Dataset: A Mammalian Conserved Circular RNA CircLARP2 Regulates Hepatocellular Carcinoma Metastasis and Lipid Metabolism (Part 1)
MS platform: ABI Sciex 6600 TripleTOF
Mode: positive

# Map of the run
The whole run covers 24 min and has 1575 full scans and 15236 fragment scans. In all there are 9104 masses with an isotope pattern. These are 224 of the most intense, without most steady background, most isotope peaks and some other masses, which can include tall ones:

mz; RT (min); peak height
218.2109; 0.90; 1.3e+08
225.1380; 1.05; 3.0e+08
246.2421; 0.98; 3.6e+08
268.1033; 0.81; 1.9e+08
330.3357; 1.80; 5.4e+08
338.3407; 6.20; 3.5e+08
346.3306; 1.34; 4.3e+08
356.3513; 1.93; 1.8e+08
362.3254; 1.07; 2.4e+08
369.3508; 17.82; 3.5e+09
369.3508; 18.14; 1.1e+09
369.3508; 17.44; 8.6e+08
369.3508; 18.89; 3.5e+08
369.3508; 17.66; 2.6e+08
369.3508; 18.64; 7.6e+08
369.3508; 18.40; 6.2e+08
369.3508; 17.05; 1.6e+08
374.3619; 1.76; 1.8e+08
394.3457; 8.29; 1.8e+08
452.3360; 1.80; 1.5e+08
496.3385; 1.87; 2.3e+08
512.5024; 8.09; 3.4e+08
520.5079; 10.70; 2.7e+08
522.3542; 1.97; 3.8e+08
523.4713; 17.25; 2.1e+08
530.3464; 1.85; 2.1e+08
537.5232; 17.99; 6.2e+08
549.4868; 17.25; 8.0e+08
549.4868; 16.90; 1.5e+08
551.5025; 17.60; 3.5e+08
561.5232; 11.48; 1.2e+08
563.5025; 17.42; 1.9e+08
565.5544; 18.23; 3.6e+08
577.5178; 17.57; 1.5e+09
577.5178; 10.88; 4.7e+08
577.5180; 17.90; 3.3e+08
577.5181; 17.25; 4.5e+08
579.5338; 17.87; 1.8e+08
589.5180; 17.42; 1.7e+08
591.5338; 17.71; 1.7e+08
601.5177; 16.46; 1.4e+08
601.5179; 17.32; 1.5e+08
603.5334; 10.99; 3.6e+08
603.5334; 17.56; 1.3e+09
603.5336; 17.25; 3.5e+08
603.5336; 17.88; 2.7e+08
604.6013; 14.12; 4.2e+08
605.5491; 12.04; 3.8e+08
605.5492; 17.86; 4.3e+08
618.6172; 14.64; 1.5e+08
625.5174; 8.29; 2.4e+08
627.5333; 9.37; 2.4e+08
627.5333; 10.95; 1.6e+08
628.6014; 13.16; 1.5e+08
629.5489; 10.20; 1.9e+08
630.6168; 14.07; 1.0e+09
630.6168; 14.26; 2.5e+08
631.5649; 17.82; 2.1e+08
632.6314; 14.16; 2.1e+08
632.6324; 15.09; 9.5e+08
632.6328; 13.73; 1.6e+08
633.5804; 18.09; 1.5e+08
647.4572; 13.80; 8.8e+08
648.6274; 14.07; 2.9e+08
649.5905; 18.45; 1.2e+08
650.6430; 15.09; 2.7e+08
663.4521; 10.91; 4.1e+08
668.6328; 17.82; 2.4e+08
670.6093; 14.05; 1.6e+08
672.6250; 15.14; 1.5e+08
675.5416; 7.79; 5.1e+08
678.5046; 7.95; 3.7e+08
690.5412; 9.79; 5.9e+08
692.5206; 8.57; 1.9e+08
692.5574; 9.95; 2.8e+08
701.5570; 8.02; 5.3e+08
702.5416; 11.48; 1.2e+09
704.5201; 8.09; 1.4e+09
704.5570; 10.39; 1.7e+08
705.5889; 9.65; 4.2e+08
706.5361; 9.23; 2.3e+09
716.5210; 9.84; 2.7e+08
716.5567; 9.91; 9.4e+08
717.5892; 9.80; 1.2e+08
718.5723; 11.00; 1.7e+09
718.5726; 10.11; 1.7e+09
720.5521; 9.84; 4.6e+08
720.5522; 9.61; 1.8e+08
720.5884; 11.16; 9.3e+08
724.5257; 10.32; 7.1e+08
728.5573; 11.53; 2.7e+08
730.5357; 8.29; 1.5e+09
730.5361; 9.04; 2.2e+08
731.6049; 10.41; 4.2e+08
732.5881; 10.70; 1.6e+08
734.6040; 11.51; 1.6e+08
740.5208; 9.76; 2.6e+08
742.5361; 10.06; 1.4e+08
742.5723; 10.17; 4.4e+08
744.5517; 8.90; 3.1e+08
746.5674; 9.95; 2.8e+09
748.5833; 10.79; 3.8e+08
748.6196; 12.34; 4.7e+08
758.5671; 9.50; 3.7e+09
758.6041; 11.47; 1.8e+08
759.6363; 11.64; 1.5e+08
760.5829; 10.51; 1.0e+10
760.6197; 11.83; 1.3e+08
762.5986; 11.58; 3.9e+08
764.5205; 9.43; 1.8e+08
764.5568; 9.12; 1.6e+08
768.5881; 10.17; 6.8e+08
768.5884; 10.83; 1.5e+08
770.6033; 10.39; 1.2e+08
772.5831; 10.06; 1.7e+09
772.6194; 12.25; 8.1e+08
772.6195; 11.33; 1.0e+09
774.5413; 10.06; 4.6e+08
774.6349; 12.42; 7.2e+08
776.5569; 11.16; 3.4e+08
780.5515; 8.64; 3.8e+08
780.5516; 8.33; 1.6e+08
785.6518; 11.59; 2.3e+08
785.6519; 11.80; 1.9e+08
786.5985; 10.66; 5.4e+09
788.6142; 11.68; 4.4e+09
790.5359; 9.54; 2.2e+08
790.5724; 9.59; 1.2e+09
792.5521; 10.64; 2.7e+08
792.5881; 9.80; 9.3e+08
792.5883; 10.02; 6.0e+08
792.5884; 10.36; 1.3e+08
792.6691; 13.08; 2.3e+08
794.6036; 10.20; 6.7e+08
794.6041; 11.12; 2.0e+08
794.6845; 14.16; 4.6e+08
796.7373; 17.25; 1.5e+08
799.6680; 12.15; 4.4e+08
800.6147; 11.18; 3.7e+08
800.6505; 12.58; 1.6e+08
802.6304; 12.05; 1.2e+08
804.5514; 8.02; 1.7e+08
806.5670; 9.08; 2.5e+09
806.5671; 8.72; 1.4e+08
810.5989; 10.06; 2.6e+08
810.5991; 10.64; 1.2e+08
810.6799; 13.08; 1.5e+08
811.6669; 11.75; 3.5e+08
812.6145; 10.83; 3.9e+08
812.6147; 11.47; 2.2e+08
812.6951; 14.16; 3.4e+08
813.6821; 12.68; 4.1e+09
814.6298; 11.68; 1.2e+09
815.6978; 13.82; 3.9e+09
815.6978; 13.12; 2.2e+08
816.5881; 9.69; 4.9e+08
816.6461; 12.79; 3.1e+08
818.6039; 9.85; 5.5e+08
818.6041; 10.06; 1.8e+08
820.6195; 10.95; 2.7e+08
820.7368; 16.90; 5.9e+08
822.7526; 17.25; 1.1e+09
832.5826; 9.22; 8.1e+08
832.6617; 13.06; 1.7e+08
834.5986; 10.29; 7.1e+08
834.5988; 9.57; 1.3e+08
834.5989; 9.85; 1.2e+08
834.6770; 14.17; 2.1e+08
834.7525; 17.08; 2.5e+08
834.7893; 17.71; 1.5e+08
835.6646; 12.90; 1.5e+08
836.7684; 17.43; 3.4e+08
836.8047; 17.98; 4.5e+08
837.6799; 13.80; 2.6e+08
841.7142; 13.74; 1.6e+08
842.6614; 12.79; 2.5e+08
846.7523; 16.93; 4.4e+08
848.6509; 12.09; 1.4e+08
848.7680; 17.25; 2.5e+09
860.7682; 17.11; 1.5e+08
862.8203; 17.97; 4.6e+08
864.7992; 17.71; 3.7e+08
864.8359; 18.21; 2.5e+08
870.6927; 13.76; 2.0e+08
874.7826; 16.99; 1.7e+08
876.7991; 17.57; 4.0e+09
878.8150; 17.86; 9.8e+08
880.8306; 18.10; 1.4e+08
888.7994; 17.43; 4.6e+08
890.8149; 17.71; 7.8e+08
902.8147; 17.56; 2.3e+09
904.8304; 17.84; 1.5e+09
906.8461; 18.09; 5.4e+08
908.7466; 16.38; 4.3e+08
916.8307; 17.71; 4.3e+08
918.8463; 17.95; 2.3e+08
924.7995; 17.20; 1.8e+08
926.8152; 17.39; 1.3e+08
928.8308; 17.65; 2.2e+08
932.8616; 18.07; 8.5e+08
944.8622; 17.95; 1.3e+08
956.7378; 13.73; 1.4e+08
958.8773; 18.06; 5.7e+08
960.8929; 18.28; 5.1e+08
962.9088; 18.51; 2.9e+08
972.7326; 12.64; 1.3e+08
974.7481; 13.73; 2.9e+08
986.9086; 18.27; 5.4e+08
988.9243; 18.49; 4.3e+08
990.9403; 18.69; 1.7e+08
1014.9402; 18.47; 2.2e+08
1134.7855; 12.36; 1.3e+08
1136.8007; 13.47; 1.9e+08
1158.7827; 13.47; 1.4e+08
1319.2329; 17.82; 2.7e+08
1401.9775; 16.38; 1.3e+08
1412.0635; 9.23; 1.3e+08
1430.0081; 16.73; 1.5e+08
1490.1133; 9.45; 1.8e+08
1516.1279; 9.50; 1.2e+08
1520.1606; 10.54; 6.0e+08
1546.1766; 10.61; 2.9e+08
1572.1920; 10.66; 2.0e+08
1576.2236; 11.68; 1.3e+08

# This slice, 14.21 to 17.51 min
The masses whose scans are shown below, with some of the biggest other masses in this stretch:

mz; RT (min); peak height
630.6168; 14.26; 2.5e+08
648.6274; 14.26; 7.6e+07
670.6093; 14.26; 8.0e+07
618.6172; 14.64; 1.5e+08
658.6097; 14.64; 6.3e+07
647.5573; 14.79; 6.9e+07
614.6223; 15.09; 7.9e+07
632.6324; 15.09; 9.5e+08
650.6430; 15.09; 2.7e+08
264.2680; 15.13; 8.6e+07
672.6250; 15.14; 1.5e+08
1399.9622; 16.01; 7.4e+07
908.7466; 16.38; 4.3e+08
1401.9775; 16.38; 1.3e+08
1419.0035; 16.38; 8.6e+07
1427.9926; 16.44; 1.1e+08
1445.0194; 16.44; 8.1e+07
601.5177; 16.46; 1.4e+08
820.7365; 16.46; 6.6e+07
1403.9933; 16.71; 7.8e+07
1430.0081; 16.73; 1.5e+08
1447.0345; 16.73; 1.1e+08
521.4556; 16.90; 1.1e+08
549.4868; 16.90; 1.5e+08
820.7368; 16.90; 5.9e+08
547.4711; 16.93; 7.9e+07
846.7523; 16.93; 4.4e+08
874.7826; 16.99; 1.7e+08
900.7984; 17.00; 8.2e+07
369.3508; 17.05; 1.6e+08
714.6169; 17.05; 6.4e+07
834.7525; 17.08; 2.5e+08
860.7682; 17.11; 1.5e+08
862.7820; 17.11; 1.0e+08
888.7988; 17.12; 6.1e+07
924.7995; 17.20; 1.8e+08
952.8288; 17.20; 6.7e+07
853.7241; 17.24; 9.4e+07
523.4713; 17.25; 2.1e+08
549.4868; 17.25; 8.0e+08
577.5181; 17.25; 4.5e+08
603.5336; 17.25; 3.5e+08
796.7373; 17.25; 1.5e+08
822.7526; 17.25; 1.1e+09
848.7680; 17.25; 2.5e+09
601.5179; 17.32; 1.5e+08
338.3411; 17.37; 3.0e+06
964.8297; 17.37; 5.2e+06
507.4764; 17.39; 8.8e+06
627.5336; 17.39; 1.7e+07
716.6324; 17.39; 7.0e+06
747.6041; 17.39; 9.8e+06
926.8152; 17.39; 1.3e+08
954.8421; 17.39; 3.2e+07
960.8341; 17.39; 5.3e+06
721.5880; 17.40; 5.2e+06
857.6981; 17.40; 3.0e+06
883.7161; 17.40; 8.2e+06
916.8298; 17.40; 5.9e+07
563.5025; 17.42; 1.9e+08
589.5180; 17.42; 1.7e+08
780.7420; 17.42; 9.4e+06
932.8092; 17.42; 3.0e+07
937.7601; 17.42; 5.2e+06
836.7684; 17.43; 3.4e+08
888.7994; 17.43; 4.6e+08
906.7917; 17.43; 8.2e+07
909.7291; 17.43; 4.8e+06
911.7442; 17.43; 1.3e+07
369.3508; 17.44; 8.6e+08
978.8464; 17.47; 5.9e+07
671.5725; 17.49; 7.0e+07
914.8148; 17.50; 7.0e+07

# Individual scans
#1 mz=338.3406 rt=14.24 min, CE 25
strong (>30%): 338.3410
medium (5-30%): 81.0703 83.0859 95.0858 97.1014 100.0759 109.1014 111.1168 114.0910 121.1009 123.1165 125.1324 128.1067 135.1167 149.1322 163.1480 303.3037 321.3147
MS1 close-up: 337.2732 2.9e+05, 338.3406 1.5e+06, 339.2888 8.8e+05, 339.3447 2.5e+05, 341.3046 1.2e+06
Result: C22H44NO+; most likely C22H43NO as [M+H]+. No structure assigned. Class: Fatty Acyls.
Peaks: 81.0703 = C6H9+ | 83.0859 = C6H11+ | 95.0858 = C7H11+ | 97.1014 = C7H13+ | 100.0759 = C5H10NO+ | 109.1014 = C8H13+ | 111.1168 = C8H15+ | 114.0910 = C6H12NO+ | 121.1009 = C9H13+ | 123.1165 = C9H15+ | 125.1324 = C9H17+ | 128.1067 = C7H14NO+ | 135.1167 = C10H15+ | 149.1322 = C11H17+ | 163.1480 = C12H19+ | 321.3147 = C22H41O+ loss of NH3 | 338.3410 = precursor

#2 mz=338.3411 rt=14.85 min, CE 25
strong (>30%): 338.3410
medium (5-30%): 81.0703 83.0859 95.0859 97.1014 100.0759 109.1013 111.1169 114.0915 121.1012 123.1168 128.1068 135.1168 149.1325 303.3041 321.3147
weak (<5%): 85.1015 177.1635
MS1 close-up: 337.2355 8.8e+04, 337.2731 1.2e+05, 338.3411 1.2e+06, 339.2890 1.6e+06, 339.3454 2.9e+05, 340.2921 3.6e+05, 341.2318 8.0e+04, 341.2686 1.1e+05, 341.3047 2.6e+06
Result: C22H44NO+; most likely C22H43NO as [M+H]+. No structure assigned. Class: Fatty Acyls.
Peaks: 81.0703 = C6H9+ | 83.0859 = C6H11+ | 85.1015 = C6H13+ | 95.0859 = C7H11+ | 97.1014 = C7H13+ | 100.0759 = C5H10NO+ | 109.1013 = C8H13+ | 111.1169 = C8H15+ | 114.0915 = C6H12NO+ | 121.1012 = C9H13+ | 123.1168 = C9H15+ | 128.1068 = C7H14NO+ | 135.1168 = C10H15+ | 149.1325 = C11H17+ | 177.1635 = C13H21+ | 303.3041 = C22H39+ loss of H2O + NH3 | 321.3147 = C22H41O+ loss of NH3 | 338.3410 = precursor

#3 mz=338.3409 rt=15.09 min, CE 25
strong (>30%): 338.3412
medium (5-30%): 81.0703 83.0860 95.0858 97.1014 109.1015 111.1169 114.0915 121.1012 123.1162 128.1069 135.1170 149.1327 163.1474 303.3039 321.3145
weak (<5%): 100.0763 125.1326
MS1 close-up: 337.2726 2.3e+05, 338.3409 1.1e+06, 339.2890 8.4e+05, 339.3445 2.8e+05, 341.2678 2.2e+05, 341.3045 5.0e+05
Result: The ion is C22H44NO+. Class: Fatty Acyls. Possibly formed in the source.
Peaks: 81.0703 = C6H9+ | 83.0860 = C6H11+ | 95.0858 = C7H11+ | 97.1014 = C7H13+ | 100.0763 = C5H10NO+ | 109.1015 = C8H13+ | 111.1169 = C8H15+ | 114.0915 = C6H12NO+ | 121.1012 = C9H13+ | 123.1162 = C9H15+ | 125.1326 = C9H17+ | 128.1069 = C7H14NO+ | 135.1170 = C10H15+ | 149.1327 = C11H17+ | 163.1474 = C12H19+ | 321.3145 = C22H41O+ loss of NH3 | 338.3412 = precursor

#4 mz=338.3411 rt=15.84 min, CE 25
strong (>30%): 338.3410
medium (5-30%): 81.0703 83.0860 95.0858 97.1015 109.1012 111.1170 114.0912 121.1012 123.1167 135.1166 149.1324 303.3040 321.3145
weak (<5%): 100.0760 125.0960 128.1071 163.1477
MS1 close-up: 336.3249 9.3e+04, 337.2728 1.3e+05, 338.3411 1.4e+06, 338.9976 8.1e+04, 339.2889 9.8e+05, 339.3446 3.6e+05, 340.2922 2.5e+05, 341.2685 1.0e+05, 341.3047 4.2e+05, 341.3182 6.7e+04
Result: C22H44NO+; most likely C22H43NO as [M+H]+. No structure assigned. Class: Fatty Acyls.
Peaks: 81.0703 = C6H9+ | 83.0860 = C6H11+ | 95.0858 = C7H11+ | 97.1015 = C7H13+ | 100.0760 = C5H10NO+ | 109.1012 = C8H13+ | 111.1170 = C8H15+ | 114.0912 = C6H12NO+ | 121.1012 = C9H13+ | 123.1167 = C9H15+ | 125.0960 = C8H13O+ | 128.1071 = C7H14NO+ | 135.1166 = C10H15+ | 149.1324 = C11H17+ | 163.1477 = C12H19+ | 303.3040 = C22H39+ loss of H2O + NH3 | 321.3145 = C22H41O+ loss of NH3 | 338.3410 = precursor

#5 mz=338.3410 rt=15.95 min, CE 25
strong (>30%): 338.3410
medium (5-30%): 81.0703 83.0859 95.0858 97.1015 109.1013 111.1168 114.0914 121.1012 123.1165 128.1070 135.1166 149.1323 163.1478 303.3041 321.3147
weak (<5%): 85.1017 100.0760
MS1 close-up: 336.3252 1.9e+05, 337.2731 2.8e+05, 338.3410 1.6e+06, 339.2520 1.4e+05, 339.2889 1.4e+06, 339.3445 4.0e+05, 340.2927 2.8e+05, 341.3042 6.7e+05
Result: C22H44NO+; most likely C22H43NO as [M+H]+. No structure assigned. Class: Fatty Acyls.
Peaks: 81.0703 = C6H9+ | 83.0859 = C6H11+ | 85.1017 = C6H13+ | 95.0858 = C7H11+ | 97.1015 = C7H13+ | 100.0760 = C5H10NO+ | 109.1013 = C8H13+ | 111.1168 = C8H15+ | 114.0914 = C6H12NO+ | 121.1012 = C9H13+ | 123.1165 = C9H15+ | 128.1070 = C7H14NO+ | 135.1166 = C10H15+ | 149.1323 = C11H17+ | 163.1478 = C12H19+ | 303.3041 = C22H39+ loss of H2O + NH3 | 321.3147 = C22H41O+ loss of NH3 | 338.3410 = precursor

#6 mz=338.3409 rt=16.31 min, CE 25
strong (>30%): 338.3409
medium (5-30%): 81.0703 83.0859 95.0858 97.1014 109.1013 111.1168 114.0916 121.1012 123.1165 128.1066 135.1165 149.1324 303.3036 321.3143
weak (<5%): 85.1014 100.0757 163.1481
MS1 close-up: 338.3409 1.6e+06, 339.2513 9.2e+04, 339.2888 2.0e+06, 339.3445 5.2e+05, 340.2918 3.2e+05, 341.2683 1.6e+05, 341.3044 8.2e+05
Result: The ion is C22H44NO+. Class: Fatty Acyls.
Peaks: 81.0703 = C6H9+ | 83.0859 = C6H11+ | 85.1014 = C6H13+ | 95.0858 = C7H11+ | 97.1014 = C7H13+ | 100.0757 = C5H10NO+ | 109.1013 = C8H13+ | 111.1168 = C8H15+ | 114.0916 = C6H12NO+ | 121.1012 = C9H13+ | 123.1165 = C9H15+ | 128.1066 = C7H14NO+ | 135.1165 = C10H15+ | 149.1324 = C11H17+ | 163.1481 = C12H19+ | 338.3409 = precursor

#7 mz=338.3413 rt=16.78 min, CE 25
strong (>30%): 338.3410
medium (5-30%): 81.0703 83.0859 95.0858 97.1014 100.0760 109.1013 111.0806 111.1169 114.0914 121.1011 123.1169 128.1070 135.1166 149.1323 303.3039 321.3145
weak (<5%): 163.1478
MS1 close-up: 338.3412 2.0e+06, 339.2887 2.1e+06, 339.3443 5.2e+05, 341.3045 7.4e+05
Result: C22H44NO+; most likely C22H43NO as [M+H]+. No structure assigned. Class: Fatty Acyls.
Peaks: 81.0703 = C6H9+ | 83.0859 = C6H11+ | 95.0858 = C7H11+ | 97.1014 = C7H13+ | 100.0760 = C5H10NO+ | 109.1013 = C8H13+ | 111.0806 = C7H11O+ | 111.1169 = C8H15+ | 114.0914 = C6H12NO+ | 121.1011 = C9H13+ | 123.1169 = C9H15+ | 128.1070 = C7H14NO+ | 135.1166 = C10H15+ | 149.1323 = C11H17+ | 163.1478 = C12H19+ | 303.3039 = C22H39+ loss of H2O + NH3 | 321.3145 = C22H41O+ loss of NH3 | 338.3410 = precursor

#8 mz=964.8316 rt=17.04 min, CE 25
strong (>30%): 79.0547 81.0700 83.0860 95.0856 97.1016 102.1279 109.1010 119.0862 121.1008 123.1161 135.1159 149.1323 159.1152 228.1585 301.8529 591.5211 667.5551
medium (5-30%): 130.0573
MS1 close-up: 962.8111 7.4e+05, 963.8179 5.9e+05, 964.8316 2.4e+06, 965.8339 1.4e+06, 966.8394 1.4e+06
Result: The ion is C62H110NO6+. Class: Glycerolipids.
Peaks: 79.0547 = C6H7+ | 81.0700 = C6H9+ | 83.0860 = C6H11+ | 95.0856 = C7H11+ | 97.1016 = C7H13+ | 109.1010 = C8H13+ | 119.0862 = C9H11+ | 121.1008 = C9H13+ | 123.1161 = C9H15+ | 149.1323 = C11H17+ | 591.5211 = C37H69NO4+• | 667.5551 = C43H73NO4+•

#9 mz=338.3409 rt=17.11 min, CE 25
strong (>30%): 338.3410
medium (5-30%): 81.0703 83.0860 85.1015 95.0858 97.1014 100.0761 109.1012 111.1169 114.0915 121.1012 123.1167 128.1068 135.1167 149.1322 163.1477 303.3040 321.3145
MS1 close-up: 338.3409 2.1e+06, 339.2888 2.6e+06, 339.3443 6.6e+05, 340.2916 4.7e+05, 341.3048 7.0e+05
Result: C22H44NO+; most likely C22H43NO as [M+H]+. No structure assigned. Class: Fatty Acyls.
Peaks: 81.0703 = C6H9+ | 83.0860 = C6H11+ | 85.1015 = C6H13+ | 95.0858 = C7H11+ | 97.1014 = C7H13+ | 100.0761 = C5H10NO+ | 109.1012 = C8H13+ | 111.1169 = C8H15+ | 114.0915 = C6H12NO+ | 121.1012 = C9H13+ | 123.1167 = C9H15+ | 128.1068 = C7H14NO+ | 135.1167 = C10H15+ | 149.1322 = C11H17+ | 163.1477 = C12H19+ | 303.3040 = C22H39+ loss of H2O + NH3 | 321.3145 = C22H41O+ loss of NH3 | 338.3410 = precursor

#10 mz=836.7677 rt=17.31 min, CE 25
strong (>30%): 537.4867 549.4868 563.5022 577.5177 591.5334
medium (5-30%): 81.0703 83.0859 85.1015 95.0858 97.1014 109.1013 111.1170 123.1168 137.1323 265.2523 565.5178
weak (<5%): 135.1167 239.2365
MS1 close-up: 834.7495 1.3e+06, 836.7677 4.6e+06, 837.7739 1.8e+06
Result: [M+NH4]+ of TG 49:1, C52H98O6 (rule-based lipid annotation).
Peaks: 81.0703 = C6H9+ | 83.0859 = C6H11+ | 85.1015 = C6H13+ | 95.0858 = C7H11+ | 97.1014 = C7H13+ | 109.1013 = C8H13+ | 111.1170 = C8H15+ | 123.1168 = C9H15+ | 135.1167 = C10H15+ | 137.1323 = C10H17+ | 239.2365 = C16H31O+ | 265.2523 = C18H33O+ | 537.4867 = C34H65O4+ | 549.4868 = C35H65O4+ | 563.5022 = C36H67O4+ | 565.5178 = C36H69O4+ | 577.5177 = C37H69O4+ | 591.5334 = C38H71O4+

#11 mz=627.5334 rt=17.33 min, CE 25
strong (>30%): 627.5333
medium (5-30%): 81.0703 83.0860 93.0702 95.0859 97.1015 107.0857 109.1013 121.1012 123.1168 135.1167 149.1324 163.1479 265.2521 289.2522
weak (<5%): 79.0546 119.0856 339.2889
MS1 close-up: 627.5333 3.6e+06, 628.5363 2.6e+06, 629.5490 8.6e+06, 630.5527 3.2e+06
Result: The ion is C41H71O4+. Class: Glycerolipids.
Peaks: 79.0546 = C6H7+ | 81.0703 = C6H9+ | 83.0860 = C6H11+ | 93.0702 = C7H9+ | 95.0859 = C7H11+ | 97.1015 = C7H13+ | 107.0857 = C8H11+ | 109.1013 = C8H13+ | 119.0856 = C9H11+ | 121.1012 = C9H13+ | 123.1168 = C9H15+ | 135.1167 = C10H15+ | 149.1324 = C11H17+ | 163.1479 = C12H19+ | 265.2521 = C18H33O+ | 289.2522 = C20H33O+ | 339.2889 = C21H39O3+ | 627.5333 = precursor

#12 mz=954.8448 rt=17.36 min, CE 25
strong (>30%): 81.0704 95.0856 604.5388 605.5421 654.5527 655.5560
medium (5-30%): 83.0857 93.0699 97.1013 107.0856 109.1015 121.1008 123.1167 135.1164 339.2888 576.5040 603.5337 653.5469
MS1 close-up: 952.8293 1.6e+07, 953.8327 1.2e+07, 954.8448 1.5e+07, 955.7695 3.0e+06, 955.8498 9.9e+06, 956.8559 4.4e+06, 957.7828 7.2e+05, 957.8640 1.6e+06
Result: Best ion formula, uncertain: C59H113NNaO6+. Another ion of the same compound would help confirm this.
Peaks: 81.0704 = C6H9+ | 83.0857 = C6H11+ | 93.0699 = C7H9+ | 95.0856 = C7H11+ | 97.1013 = C7H13+ | 107.0856 = C8H11+ | 109.1015 = C8H13+ | 121.1008 = C9H13+ | 123.1167 = C9H15+ | 135.1164 = C10H15+ | 339.2888 = C21H39O3+ | 653.5469 = C41H74NaO4+

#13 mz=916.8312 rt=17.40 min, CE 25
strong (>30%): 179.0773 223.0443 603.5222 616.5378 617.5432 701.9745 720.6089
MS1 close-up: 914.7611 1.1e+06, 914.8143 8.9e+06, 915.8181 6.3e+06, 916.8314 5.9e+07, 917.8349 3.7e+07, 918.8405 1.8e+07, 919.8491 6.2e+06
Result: Best ion formula, uncertain: C58H110NO6+.

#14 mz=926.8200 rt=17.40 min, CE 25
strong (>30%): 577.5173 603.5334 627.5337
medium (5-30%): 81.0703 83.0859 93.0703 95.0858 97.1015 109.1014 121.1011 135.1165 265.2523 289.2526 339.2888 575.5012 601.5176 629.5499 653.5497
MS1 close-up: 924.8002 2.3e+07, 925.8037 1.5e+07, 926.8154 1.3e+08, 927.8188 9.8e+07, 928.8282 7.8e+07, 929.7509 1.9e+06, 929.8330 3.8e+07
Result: Best ion formula, uncertain: C59H108NO6+.
Peaks: 81.0703 = C6H9+ | 83.0859 = C6H11+ | 93.0703 = C7H9+ | 95.0858 = C7H11+ | 97.1015 = C7H13+ | 109.1014 = C8H13+ | 121.1011 = C9H13+ | 135.1165 = C10H15+ | 265.2523 = C18H33O+ | 289.2526 = C20H33O+ | 339.2888 = C21H39O3+ | 601.5176 = C39H69O4+ | 603.5334 = C39H71O4+ | 627.5337 = C41H71O4+ | 629.5499 = C41H73O4+ | 653.5497 = C43H73O4+

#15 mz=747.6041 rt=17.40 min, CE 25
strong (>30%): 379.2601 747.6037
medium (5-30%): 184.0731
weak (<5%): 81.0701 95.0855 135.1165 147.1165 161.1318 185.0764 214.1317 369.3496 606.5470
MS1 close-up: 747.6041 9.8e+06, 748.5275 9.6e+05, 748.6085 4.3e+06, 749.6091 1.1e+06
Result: A weak lead: CE 24:6, C51H80O2, [M+Na]+.
Peaks: 379.2601 = C24H36NaO2+ | 747.6037 = precursor

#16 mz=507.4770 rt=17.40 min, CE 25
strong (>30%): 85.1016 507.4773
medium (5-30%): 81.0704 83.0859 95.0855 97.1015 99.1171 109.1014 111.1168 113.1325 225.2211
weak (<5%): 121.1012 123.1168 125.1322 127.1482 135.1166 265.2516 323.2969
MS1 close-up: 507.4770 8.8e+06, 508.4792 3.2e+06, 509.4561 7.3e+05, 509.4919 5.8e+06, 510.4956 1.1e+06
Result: A weak lead: MG 30:1, C33H64O4, [M+H-H2O]+.
Peaks: 81.0704 = C6H9+ | 83.0859 = C6H11+ | 85.1016 = C6H13+ | 95.0855 = C7H11+ | 97.1015 = C7H13+ | 99.1171 = C7H15+ | 109.1014 = C8H13+ | 111.1168 = C8H15+ | 113.1325 = C8H17+ | 121.1012 = C9H13+ | 127.1482 = C9H19+ | 135.1166 = C10H15+ | 225.2211 = C15H29O+ | 507.4773 = precursor

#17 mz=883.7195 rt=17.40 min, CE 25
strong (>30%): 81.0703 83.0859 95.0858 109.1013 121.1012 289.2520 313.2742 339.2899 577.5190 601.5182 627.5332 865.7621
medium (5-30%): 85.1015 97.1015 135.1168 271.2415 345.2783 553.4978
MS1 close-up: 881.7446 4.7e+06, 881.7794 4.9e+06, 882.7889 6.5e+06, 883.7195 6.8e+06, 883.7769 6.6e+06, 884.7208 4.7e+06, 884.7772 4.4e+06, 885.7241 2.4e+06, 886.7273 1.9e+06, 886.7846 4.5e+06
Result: Fragments with one fitting formula: 135.1168 C10H15+, 121.1012 C9H13+, 109.1013 C8H13+, 97.1015 C7H13+, 95.0858 C7H11+, 85.1015 C6H13+, 83.0859 C6H11+, 81.0703 C6H9+.

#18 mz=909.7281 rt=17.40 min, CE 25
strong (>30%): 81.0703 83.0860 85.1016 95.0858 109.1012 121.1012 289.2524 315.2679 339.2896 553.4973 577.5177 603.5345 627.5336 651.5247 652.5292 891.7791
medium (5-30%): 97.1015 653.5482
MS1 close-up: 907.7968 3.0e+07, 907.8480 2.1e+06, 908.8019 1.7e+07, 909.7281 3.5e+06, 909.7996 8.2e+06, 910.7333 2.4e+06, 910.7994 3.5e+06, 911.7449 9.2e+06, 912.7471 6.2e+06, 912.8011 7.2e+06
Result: Best ion formula, uncertain: C56H102KO6+.
Peaks: 81.0703 = C6H9+ | 83.0860 = C6H11+ | 85.1016 = C6H13+ | 95.0858 = C7H11+ | 97.1015 = C7H13+ | 109.1012 = C8H13+ | 121.1012 = C9H13+ | 289.2524 = C20H33O+ | 315.2679 = C22H35O+ | 339.2896 = C21H39O3+ | 553.4973 = C38H65O2+ | 577.5177 = C37H69O4+ | 603.5345 = C39H71O4+ | 627.5336 = C41H71O4+ | 653.5482 = C38H78KO5+

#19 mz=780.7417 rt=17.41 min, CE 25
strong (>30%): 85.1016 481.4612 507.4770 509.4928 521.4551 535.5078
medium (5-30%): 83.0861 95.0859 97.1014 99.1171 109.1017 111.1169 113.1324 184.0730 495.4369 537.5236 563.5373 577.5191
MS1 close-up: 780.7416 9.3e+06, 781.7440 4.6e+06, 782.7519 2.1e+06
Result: C49H98NO5+; most likely C49H94O5 as [M+NH4]+. No structure assigned. Class: Glycerolipids.
Peaks: 83.0861 = C6H11+ | 85.1016 = C6H13+ | 95.0859 = C7H11+ | 97.1014 = C7H13+ | 99.1171 = C7H15+ | 109.1017 = C8H13+ | 111.1169 = C8H15+ | 113.1324 = C8H17+ | 481.4612 = C31H61O3+ | 507.4770 = C33H63O3+ | 509.4928 = C33H65O3+ | 535.5078 = C35H67O3+ | 537.5236 = C35H69O3+

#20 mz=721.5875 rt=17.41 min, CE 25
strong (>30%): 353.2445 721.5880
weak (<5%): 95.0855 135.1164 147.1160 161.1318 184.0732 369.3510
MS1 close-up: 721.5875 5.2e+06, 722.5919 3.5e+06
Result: A weak lead: CE 22:5, C49H78O2, [M+Na]+.
Peaks: 353.2445 = C22H34NaO2+ | 721.5880 = precursor

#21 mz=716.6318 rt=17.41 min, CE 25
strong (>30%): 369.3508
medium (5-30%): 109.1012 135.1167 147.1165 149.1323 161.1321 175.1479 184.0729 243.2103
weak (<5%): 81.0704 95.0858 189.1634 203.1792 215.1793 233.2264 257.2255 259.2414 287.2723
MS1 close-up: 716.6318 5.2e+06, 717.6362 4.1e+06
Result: Fragments are those of a cholesteryl ester. Mass fits CE 22:5, C49H78O2, as [M+NH4]+.
Peaks: 95.0858 = C7H11+ | 109.1012 = C8H13+ | 135.1167 = C10H15+ | 147.1165 = C11H15+ | 149.1323 = C11H17+ | 161.1321 = C12H17+ | 175.1479 = C13H19+ | 189.1634 = C14H21+ | 203.1792 = C15H23+ | 215.1793 = C16H23+ | 233.2264 = C17H29+ | 243.2103 = C18H27+ | 259.2414 = C19H31+ | 369.3508 = C27H45+

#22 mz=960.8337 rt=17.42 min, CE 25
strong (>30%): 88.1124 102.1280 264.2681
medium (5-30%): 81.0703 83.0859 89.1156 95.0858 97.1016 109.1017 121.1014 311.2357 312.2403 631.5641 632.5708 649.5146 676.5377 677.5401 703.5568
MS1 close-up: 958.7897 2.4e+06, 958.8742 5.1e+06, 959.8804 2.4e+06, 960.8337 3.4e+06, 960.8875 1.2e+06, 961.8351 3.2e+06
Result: Fragments with one fitting formula: 121.1014 C9H13+, 109.1017 C8H13+, 102.1280 C6H16N+, 97.1016 C7H13+, 95.0858 C7H11+, 88.1124 C5H14N+, 83.0859 C6H11+, 81.0703 C6H9+.

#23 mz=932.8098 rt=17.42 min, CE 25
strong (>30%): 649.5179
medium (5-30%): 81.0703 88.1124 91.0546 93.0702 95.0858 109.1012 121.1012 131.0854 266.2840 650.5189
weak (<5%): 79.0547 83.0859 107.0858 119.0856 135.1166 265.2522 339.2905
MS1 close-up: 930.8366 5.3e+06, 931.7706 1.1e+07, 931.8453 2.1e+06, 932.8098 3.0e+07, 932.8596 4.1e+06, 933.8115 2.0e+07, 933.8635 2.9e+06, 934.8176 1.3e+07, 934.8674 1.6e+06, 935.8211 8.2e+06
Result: Fragments with one fitting formula: 131.0854 C10H11+, 121.1012 C9H13+, 109.1012 C8H13+, 95.0858 C7H11+, 93.0702 C7H9+, 91.0546 C7H7+, 88.1124 C5H14N+, 81.0703 C6H9+.

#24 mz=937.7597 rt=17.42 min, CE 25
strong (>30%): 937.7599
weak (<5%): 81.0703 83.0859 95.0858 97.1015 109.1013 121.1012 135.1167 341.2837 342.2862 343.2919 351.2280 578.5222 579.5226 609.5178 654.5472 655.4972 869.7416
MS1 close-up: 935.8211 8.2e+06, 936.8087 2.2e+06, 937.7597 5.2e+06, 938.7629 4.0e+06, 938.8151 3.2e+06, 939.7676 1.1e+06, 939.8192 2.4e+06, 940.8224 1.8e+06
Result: The ion is C58H106KO6+. Another ion of the same compound would help confirm this.

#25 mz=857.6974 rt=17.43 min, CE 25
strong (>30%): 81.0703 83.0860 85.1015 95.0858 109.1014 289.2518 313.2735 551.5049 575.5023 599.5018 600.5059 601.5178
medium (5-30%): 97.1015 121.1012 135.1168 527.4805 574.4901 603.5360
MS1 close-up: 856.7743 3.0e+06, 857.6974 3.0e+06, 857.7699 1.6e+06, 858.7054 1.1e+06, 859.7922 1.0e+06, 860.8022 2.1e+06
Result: Appears at about the same time as scan 10, and together they fit one molecule, C52H98O6, as [M+NH4]+ there and [M+K]+ here. That would make the ion C52H98KO6+.
Peaks: 81.0703 = C6H9+ | 83.0860 = C6H11+ | 85.1015 = C6H13+ | 95.0858 = C7H11+ | 97.1015 = C7H13+ | 109.1014 = C8H13+ | 121.1012 = C9H13+ | 135.1168 = C10H15+ | 313.2735 = C19H37O3+ | 551.5049 = C35H67O4+ | 575.5023 = C37H67O4+ | 601.5178 = C39H69O4+ | 603.5360 = C39H71O4+

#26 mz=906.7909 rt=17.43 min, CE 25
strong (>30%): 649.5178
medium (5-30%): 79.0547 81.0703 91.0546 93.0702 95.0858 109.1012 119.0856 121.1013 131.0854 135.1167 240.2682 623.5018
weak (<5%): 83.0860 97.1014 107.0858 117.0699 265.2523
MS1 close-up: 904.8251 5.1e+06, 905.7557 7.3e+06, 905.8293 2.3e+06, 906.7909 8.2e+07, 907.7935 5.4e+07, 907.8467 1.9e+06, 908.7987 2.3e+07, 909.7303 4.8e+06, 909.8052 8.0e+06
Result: Best ion formula, uncertain: C59H104NO5+. Another ion of the same compound would help confirm this.
Peaks: 79.0547 = C6H7+ | 81.0703 = C6H9+ | 83.0860 = C6H11+ | 91.0546 = C7H7+ | 93.0702 = C7H9+ | 95.0858 = C7H11+ | 97.1014 = C7H13+ | 107.0858 = C8H11+ | 109.1012 = C8H13+ | 117.0699 = C9H9+ | 119.0856 = C9H11+ | 121.1013 = C9H13+ | 131.0854 = C10H11+ | 135.1167 = C10H15+ | 240.2682 = C16H34N+ | 265.2523 = C18H33O+ | 649.5178 = C43H69O4+

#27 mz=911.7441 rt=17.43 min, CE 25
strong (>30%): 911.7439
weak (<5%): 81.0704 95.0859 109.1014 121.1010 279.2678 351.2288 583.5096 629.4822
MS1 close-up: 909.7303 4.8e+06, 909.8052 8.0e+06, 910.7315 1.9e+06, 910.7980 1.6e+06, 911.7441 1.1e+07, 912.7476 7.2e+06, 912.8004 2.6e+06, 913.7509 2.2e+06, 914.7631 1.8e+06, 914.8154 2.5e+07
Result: Best ion formula, uncertain: C59H100NaO5+.
Peaks: 81.0704 = C6H9+ | 95.0859 = C7H11+ | 109.1014 = C8H13+ | 121.1010 = C9H13+ | 279.2678 = C19H35O+ | 351.2288 = C22H32NaO2+ | 583.5096 = C39H67O3+ | 911.7439 = precursor

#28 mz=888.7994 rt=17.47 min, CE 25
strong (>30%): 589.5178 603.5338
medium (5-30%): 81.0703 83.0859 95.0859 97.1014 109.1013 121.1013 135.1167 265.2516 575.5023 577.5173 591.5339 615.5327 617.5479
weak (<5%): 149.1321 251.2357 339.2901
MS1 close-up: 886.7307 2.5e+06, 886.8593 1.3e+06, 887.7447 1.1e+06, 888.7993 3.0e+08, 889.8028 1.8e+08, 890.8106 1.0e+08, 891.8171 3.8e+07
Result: triacylglycerol; TG 53:3; C56H102O6; [M+NH4]+. Only the total of carbons and double bonds is known.
Peaks: 81.0703 = C6H9+ | 83.0859 = C6H11+ | 95.0859 = C7H11+ | 97.1014 = C7H13+ | 109.1013 = C8H13+ | 121.1013 = C9H13+ | 135.1167 = C10H15+ | 149.1321 = C11H17+ | 339.2901 = C21H39O3+ | 575.5023 = C37H67O4+ | 589.5178 = C38H69O4+ | 591.5339 = C38H71O4+ | 603.5338 = C39H71O4+

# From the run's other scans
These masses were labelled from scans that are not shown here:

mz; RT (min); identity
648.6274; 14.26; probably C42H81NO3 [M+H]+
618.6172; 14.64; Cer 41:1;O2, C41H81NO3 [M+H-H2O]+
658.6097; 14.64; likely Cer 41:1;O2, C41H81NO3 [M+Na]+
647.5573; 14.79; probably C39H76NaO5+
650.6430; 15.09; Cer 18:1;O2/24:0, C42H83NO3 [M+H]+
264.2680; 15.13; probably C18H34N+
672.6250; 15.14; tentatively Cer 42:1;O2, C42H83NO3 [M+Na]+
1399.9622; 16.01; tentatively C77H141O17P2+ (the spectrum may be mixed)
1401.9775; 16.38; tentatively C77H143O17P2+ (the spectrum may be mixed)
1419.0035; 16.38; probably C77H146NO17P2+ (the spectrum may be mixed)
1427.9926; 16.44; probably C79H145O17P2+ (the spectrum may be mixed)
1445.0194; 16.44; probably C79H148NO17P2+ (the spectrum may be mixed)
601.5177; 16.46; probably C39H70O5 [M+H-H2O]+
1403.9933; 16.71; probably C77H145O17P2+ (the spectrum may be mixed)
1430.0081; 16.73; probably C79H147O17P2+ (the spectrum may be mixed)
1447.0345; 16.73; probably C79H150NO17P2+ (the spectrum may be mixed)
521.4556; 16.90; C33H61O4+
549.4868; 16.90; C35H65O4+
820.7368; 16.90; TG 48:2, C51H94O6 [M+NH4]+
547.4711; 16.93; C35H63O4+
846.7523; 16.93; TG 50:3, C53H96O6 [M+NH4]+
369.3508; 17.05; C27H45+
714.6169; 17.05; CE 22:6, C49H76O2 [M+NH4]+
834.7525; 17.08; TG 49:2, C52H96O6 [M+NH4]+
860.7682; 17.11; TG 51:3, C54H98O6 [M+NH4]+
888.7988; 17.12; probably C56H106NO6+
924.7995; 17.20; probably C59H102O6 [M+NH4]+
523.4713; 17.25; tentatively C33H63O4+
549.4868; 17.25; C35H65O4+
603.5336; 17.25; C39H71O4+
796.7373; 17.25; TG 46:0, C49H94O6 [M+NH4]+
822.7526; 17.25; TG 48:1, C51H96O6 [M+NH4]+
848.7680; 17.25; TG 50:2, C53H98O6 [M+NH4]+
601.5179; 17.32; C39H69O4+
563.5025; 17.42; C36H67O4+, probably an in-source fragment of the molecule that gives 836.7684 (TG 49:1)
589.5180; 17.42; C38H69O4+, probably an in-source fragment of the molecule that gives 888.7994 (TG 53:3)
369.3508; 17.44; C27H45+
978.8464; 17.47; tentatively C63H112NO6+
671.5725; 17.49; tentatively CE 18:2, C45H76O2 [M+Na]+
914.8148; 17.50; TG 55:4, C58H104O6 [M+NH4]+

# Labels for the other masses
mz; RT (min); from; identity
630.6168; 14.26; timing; probably [M+H-H2O]+ of the molecule that gives 648.6274 (C42H81NO3)
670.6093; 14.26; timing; probably [M+Na]+ of the molecule that gives 648.6274 (C42H81NO3)
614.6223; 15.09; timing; probably [M+H-2H2O]+ of the molecule that gives 650.6430 (Cer 18:1;O2/24:0)
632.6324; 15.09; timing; probably [M+H-H2O]+ of the molecule that gives 650.6430 (Cer 18:1;O2/24:0)
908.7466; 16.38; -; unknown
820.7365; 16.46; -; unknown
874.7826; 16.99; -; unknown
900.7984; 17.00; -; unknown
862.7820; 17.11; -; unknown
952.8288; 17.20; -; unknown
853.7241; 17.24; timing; probably [M+Na]+ of the molecule that gives 848.7680 (TG 50:2)
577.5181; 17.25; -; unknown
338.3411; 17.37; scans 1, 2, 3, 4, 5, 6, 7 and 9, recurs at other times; probably C22H43NO [M+H]+ (perhaps background, or a peak's tail)
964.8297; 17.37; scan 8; C62H110NO6+
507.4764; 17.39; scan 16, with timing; tentatively MG 30:1, C33H64O4 [M+H-H2O]+, though it may just be an in-source fragment of the molecule that gives 780.7420 (C49H94O5)
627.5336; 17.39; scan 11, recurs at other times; C41H71O4+ (perhaps background, or a peak's tail)
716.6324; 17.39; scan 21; CE 22:5, C49H78O2 [M+NH4]+
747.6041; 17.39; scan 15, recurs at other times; tentatively CE 24:6, C51H80O2 [M+Na]+ (perhaps background, or a peak's tail)
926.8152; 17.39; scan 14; tentatively C59H108NO6+
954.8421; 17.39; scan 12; tentatively C59H113NNaO6+
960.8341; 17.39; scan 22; unknown
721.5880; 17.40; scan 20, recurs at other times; tentatively CE 22:5, C49H78O2 [M+Na]+ (perhaps background, or a peak's tail)
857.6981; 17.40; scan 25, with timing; probably [M+K]+ of the molecule that gives 836.7684 (TG 49:1)
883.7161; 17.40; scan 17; unknown
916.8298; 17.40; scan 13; tentatively C58H110NO6+
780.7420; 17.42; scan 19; probably C49H94O5 [M+NH4]+
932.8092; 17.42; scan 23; unknown
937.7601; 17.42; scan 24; probably C58H106KO6+
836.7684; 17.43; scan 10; TG 49:1, C52H98O6 [M+NH4]+
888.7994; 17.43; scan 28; TG 53:3, C56H102O6 [M+NH4]+
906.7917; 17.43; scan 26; tentatively C59H104NO5+
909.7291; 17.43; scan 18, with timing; probably [M+K]+ of the molecule that gives 888.7994 (TG 53:3)
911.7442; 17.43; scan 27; tentatively C59H100NaO5+

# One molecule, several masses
- At 14.26 min, 3 masses probably come from one molecule, C42H81NO3: 648.6274 [M+H]+, 670.6093 [M+Na]+ and 630.6168 [M+H-H2O]+.
- At 15.09 min, 3 masses probably come from one molecule, Cer 18:1;O2/24:0 (C42H83NO3): 650.6430 [M+H]+, 632.6324 [M+H-H2O]+ and 614.6223 [M+H-2H2O]+.
- At 17.25 min, 2 masses probably come from one molecule, TG 50:2 (C53H98O6): 848.7680 [M+NH4]+ and 853.7241 [M+Na]+.
- At 17.43 min, 3 masses probably come from one molecule, TG 53:3 (C56H102O6): 888.7994 [M+NH4]+, 909.7291 [M+K]+ and 589.5180 fragment.
- At 17.43 min, 3 masses probably come from one molecule, TG 49:1 (C52H98O6): 836.7684 [M+NH4]+, 857.6981 [M+K]+ and 563.5025 fragment.